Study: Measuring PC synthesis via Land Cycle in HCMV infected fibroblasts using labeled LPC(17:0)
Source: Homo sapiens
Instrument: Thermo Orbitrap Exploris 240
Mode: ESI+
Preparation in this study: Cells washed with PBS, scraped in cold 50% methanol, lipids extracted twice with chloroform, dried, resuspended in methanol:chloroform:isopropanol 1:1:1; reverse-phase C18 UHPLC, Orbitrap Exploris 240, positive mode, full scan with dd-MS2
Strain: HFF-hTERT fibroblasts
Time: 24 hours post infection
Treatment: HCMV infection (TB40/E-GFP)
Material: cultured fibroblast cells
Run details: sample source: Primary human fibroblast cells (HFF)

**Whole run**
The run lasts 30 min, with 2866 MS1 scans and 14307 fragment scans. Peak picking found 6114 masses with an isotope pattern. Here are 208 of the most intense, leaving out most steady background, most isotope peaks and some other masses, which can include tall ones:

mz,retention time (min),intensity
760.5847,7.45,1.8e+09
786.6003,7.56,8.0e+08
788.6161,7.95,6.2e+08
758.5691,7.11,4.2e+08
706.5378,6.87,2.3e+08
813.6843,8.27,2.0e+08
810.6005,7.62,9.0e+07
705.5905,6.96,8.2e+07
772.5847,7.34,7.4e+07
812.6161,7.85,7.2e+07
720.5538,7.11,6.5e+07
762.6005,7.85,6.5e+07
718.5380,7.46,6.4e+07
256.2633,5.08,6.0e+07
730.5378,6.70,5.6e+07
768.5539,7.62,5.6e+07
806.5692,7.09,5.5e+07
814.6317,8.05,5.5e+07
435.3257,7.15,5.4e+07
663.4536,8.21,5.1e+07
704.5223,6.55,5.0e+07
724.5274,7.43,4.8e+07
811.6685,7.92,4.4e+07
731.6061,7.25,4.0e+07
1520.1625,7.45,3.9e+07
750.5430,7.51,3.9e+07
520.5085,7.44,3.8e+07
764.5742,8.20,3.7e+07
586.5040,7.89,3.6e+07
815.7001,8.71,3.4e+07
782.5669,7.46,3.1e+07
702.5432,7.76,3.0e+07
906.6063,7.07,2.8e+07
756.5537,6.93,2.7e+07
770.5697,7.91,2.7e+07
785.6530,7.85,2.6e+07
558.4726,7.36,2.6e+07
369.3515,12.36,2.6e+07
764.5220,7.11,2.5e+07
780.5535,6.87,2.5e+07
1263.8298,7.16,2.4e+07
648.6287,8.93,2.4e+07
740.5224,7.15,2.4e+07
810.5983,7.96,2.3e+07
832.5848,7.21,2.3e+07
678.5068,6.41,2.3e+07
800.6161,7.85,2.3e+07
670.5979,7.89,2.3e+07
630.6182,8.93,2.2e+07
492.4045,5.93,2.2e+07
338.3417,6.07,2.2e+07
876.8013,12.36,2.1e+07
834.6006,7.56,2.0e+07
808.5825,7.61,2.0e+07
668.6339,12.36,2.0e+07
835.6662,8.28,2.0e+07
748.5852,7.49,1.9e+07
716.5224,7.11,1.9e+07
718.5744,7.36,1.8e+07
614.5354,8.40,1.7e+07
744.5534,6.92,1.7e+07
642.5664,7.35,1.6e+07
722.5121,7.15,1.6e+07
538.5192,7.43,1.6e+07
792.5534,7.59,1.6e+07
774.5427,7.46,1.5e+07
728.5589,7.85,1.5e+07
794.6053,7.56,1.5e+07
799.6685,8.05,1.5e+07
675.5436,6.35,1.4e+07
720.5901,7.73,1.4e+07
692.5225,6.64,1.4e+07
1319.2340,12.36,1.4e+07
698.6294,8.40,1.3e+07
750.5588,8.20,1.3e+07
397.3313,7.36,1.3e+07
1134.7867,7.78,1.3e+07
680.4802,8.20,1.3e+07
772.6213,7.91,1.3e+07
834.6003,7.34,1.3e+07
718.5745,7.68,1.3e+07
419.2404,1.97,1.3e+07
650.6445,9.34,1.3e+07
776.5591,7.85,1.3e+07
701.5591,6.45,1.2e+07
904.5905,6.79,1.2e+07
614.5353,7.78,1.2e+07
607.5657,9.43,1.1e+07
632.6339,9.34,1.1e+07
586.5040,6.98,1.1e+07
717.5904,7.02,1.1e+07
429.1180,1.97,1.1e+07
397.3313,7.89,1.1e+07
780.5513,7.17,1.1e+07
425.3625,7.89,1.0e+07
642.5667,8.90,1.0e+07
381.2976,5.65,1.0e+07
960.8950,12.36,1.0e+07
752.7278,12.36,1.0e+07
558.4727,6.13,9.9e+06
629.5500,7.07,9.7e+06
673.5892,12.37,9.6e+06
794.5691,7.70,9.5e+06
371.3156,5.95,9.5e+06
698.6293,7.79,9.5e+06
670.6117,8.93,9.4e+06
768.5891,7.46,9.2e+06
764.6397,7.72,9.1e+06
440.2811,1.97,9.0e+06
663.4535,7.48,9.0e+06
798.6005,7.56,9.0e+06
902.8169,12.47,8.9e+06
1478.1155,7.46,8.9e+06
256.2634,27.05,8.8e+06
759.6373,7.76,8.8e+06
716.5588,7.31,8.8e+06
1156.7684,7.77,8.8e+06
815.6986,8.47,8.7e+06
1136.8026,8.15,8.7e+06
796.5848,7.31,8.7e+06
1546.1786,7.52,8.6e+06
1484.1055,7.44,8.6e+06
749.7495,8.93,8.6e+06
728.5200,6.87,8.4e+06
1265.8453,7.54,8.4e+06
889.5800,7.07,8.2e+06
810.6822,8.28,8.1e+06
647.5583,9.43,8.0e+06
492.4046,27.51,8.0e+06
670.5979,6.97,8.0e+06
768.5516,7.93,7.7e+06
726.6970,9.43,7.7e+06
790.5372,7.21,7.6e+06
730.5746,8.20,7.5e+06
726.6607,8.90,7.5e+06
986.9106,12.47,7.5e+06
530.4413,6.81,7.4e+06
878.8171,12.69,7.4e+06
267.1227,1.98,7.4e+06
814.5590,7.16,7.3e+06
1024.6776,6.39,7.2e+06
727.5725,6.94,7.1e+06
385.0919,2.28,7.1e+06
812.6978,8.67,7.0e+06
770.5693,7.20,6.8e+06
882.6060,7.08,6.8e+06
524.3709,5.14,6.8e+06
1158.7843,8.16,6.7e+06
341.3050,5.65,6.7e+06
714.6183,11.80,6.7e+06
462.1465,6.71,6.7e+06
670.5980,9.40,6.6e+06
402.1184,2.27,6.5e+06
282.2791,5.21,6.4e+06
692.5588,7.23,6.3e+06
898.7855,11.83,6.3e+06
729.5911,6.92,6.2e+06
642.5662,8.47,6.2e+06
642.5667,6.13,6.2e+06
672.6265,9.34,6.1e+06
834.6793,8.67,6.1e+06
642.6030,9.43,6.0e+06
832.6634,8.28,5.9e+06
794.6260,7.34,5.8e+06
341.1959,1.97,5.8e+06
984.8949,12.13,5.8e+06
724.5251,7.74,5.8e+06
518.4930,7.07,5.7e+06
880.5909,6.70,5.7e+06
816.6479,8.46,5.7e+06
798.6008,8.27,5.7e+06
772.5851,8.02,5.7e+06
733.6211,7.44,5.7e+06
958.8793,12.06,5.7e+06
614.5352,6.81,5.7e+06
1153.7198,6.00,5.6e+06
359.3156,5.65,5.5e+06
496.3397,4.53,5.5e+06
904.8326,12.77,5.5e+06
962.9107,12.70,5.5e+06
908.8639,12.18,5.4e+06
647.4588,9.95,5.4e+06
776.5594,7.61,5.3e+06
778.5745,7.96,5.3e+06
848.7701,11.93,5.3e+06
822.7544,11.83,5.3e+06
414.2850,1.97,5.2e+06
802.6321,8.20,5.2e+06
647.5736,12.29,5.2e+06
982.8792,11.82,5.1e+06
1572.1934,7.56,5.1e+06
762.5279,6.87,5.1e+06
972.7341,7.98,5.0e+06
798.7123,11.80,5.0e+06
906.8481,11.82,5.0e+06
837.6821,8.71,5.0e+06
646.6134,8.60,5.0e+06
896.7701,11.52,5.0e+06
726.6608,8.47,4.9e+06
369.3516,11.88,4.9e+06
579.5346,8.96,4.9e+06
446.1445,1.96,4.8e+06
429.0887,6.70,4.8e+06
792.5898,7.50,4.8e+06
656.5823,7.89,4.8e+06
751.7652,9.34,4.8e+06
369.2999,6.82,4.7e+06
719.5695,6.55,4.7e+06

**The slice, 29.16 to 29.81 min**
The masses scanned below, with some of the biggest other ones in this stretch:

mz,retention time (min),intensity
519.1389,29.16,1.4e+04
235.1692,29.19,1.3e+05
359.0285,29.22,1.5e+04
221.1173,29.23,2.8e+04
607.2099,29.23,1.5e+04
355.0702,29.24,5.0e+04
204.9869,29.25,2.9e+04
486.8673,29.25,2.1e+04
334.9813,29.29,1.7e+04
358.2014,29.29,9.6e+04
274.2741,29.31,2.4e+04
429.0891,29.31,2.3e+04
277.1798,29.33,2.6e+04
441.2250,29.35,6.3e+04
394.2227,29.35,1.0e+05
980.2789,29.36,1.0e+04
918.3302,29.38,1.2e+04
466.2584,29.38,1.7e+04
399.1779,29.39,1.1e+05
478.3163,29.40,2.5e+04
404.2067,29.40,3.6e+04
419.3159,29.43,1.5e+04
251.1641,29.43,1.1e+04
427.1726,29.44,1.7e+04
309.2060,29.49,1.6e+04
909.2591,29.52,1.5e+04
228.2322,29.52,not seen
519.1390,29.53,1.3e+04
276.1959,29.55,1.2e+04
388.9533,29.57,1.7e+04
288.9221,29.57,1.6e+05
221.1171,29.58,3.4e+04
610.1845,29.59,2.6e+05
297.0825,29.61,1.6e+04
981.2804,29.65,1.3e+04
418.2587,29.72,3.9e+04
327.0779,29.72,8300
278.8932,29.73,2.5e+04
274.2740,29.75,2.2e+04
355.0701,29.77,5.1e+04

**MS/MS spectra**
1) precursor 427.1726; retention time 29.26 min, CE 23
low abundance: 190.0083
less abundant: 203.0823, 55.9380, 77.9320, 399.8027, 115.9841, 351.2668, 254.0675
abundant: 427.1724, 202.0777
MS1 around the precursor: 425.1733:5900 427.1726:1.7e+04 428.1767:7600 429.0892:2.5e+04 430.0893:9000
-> Tentative composition C22H28NaO7+. This ion alone may not settle the call.

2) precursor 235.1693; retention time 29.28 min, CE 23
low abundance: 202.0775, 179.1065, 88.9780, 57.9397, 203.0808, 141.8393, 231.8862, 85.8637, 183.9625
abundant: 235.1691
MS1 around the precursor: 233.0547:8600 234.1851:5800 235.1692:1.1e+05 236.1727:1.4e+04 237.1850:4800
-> Tentative composition C15H23O2+.

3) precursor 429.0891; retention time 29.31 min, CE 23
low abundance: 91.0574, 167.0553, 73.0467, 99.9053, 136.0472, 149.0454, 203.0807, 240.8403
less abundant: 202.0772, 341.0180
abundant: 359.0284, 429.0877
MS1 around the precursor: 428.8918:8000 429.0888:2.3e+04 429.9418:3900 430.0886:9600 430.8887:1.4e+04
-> Reads as siloxane background ion. Confidence 0.95.

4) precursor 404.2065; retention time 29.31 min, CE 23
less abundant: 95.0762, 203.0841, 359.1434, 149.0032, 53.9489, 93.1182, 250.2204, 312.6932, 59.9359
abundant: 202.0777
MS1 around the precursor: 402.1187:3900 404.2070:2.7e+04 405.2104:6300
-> Tentative composition C22H30NO6+. This ion alone may not settle the call. Much of the strong signal is not assigned to this ion.

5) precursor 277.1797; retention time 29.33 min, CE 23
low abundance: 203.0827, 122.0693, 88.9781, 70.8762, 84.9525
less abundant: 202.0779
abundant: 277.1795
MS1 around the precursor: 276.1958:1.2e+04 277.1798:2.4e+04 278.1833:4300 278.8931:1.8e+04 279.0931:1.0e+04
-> Tentative composition C17H25O3+. This scan alone may not settle the call.

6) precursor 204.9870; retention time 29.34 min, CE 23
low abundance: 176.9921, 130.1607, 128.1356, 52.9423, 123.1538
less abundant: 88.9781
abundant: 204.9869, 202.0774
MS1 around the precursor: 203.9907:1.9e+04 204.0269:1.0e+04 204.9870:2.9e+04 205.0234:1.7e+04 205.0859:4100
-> Reads as inorganic or metal-containing ion. This scan alone may not settle the call. Confidence 0.78.

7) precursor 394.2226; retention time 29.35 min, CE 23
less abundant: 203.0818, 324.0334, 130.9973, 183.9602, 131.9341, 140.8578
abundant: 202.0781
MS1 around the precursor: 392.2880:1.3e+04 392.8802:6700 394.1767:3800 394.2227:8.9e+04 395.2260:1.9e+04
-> Tentative formulas, best first: C21H32NO6+, score 0.36.

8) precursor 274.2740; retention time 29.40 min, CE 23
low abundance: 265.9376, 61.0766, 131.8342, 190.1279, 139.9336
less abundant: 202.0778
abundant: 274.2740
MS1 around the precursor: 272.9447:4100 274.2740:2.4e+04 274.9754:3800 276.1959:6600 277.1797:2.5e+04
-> Tentative composition C16H36NO2+.

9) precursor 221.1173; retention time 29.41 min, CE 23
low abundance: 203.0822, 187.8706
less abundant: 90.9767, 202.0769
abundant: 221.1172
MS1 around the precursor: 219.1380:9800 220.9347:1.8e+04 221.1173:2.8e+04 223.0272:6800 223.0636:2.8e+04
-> Tentative composition C13H17O3+. Possibly formed in the source.

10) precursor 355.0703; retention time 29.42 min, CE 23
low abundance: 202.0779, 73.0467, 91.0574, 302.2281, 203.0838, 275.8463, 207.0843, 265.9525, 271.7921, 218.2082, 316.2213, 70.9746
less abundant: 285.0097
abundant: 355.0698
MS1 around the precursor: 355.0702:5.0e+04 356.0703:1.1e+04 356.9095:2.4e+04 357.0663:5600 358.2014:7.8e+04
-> Reads as siloxane background ion. Confidence 0.95.

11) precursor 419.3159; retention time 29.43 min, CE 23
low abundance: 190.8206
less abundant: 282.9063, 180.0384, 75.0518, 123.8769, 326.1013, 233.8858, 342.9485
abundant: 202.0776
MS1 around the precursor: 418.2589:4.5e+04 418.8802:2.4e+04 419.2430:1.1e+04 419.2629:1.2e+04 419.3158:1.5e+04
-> Tentative composition C26H43O4+. Much of the strong signal is not assigned to this ion. The spectrum may be mixed.

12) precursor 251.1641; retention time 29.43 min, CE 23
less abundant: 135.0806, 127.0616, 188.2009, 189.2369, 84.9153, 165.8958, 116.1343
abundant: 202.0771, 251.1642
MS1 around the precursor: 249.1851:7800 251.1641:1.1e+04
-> The ion is C15H23O3+. This scan alone may not settle the call.

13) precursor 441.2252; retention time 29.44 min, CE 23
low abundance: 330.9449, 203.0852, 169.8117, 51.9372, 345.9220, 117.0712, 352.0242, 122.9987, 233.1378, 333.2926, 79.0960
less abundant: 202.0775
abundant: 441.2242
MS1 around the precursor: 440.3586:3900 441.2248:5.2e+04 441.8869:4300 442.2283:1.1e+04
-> Tentative composition C24H34NaO6+. This scan alone may not settle the call.

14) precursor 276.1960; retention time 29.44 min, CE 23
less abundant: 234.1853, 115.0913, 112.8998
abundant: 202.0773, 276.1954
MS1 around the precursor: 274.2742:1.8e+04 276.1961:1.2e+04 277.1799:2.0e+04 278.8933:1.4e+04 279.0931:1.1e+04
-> Tentative composition C17H26NO2+. Much of the strong signal is not assigned to this ion.

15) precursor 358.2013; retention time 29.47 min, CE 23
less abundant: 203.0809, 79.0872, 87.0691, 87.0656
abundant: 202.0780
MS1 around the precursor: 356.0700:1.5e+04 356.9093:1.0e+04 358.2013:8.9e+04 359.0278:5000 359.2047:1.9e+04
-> Tentative composition C21H28NO4+. This scan alone may not settle the call. Much of the strong signal is not assigned to this ion.

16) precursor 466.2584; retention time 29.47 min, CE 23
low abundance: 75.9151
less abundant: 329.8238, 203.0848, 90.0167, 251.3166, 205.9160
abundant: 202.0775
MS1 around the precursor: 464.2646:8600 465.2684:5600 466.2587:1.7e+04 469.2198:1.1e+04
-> Tentative formulas, best first: C28H36NO5+, score 0.24.

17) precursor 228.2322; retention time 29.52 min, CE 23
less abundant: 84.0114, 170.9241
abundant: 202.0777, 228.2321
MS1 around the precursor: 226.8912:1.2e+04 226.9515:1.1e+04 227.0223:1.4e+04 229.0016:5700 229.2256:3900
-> Tentative composition C14H30NO+. Much of the strong signal is not assigned to this ion.

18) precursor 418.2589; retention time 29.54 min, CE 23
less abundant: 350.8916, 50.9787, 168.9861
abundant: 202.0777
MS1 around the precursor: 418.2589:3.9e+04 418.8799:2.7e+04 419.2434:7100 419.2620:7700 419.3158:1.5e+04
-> Tentative composition C24H36NO5+. Confidence 0.60.

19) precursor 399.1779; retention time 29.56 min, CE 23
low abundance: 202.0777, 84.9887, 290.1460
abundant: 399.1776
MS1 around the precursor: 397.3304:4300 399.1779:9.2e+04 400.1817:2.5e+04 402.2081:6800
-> Tentative composition C21H28NaO6+. Confidence 0.61.
Peak formulas, by exact mass:
- 399.1776: C21H28NaO6+ (precursor)
- 84.9887: CH2NaO3+

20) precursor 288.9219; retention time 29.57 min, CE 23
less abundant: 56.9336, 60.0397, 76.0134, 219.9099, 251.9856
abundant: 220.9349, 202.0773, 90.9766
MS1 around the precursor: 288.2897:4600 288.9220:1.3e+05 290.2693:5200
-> Reads as inorganic or metal-containing ion. This scan alone may not settle the call. Confidence 0.78.

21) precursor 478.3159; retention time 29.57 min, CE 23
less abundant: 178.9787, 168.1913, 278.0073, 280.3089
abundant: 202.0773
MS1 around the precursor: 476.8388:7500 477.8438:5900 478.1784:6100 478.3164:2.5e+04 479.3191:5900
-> Tentative formulas, best first: C27H44NO6+, score 0.19.

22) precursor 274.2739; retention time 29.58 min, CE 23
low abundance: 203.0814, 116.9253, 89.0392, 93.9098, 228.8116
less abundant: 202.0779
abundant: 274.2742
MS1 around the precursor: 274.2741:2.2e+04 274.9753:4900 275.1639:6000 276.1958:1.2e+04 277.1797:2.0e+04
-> Tentative composition C16H36NO2+.

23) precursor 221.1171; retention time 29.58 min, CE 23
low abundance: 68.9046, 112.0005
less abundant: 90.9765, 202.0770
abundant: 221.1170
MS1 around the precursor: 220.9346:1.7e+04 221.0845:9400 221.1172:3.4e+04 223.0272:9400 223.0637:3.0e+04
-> Tentative composition C13H17O3+. Possibly formed in the source.

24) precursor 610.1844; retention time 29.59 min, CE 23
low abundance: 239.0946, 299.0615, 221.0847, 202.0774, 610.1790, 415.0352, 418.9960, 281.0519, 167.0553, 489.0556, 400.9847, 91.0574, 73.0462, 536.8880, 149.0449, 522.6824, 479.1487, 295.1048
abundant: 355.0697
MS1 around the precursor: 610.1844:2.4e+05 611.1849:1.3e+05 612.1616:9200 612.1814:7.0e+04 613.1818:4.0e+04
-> Reads as siloxane background ion. Confidence 0.95.

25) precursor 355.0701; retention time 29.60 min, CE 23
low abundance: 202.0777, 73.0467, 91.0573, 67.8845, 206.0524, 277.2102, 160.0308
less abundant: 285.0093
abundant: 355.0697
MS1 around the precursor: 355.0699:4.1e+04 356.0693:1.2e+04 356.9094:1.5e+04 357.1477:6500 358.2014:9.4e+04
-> Reads as siloxane background ion. Confidence 0.95.

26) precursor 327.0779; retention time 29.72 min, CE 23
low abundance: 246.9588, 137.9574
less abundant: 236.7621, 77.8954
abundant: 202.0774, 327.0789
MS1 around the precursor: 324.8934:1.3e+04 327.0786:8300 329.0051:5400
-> Tentative formulas, best first: C18H16O4P+, score 0.26.

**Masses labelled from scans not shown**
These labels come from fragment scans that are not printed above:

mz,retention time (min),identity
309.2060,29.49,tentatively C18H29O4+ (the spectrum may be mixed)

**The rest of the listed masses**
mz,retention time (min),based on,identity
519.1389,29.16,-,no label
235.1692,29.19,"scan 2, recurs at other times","tentatively C15H23O2+ (perhaps background, or a peak's tail)"
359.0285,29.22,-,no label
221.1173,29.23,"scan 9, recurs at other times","tentatively C13H17O3+ (perhaps background, or a peak's tail)"
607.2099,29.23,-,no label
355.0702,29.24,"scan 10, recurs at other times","probably a siloxane background ion (perhaps background, or a peak's tail)"
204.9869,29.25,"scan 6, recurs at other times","probably an inorganic or metal-containing ion (perhaps background, or a peak's tail)"
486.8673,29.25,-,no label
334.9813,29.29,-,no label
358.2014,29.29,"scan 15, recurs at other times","tentatively C21H28NO4+ (the spectrum may be mixed) (perhaps background, or a peak's tail)"
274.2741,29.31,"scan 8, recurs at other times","tentatively C16H36NO2+ (perhaps background, or a peak's tail)"
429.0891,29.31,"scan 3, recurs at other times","probably a siloxane background ion (perhaps background, or a peak's tail)"
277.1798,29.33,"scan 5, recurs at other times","tentatively C17H25O3+ (perhaps background, or a peak's tail)"
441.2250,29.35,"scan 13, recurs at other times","tentatively C24H34NaO6+ (perhaps background, or a peak's tail)"
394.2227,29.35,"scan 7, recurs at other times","no label (perhaps background, or a peak's tail)"
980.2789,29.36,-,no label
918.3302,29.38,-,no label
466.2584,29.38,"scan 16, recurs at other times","no label (perhaps background, or a peak's tail)"
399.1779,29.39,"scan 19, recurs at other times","tentatively C21H28NaO6+ (perhaps background, or a peak's tail)"
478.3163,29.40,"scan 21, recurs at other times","no label (perhaps background, or a peak's tail)"
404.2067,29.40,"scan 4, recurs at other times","tentatively C22H30NO6+ (the spectrum may be mixed) (perhaps background, or a peak's tail)"
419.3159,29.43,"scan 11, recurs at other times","tentatively C26H43O4+ (the spectrum may be mixed) (perhaps background, or a peak's tail)"
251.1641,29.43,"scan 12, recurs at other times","probably C15H23O3+ (perhaps background, or a peak's tail)"
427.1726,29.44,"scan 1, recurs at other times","tentatively C22H28NaO7+ (perhaps background, or a peak's tail)"
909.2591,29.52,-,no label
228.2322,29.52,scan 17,"tentatively C14H30NO+ (the spectrum may be mixed) (not in the survey scan, so doubtful)"
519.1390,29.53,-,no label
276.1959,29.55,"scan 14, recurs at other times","tentatively C17H26NO2+ (the spectrum may be mixed) (perhaps background, or a peak's tail)"
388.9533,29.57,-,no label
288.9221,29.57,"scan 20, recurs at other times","probably an inorganic or metal-containing ion (perhaps background, or a peak's tail)"
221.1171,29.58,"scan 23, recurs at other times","tentatively C13H17O3+ (perhaps background, or a peak's tail)"
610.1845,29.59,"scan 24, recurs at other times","probably a siloxane background ion (perhaps background, or a peak's tail)"
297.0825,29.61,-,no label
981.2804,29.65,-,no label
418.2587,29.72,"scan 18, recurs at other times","tentatively C24H36NO5+ (perhaps background, or a peak's tail)"
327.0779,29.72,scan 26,no label
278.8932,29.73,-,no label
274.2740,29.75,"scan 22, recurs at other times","tentatively C16H36NO2+ (perhaps background, or a peak's tail)"
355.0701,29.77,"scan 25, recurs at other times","probably a siloxane background ion (perhaps background, or a peak's tail)"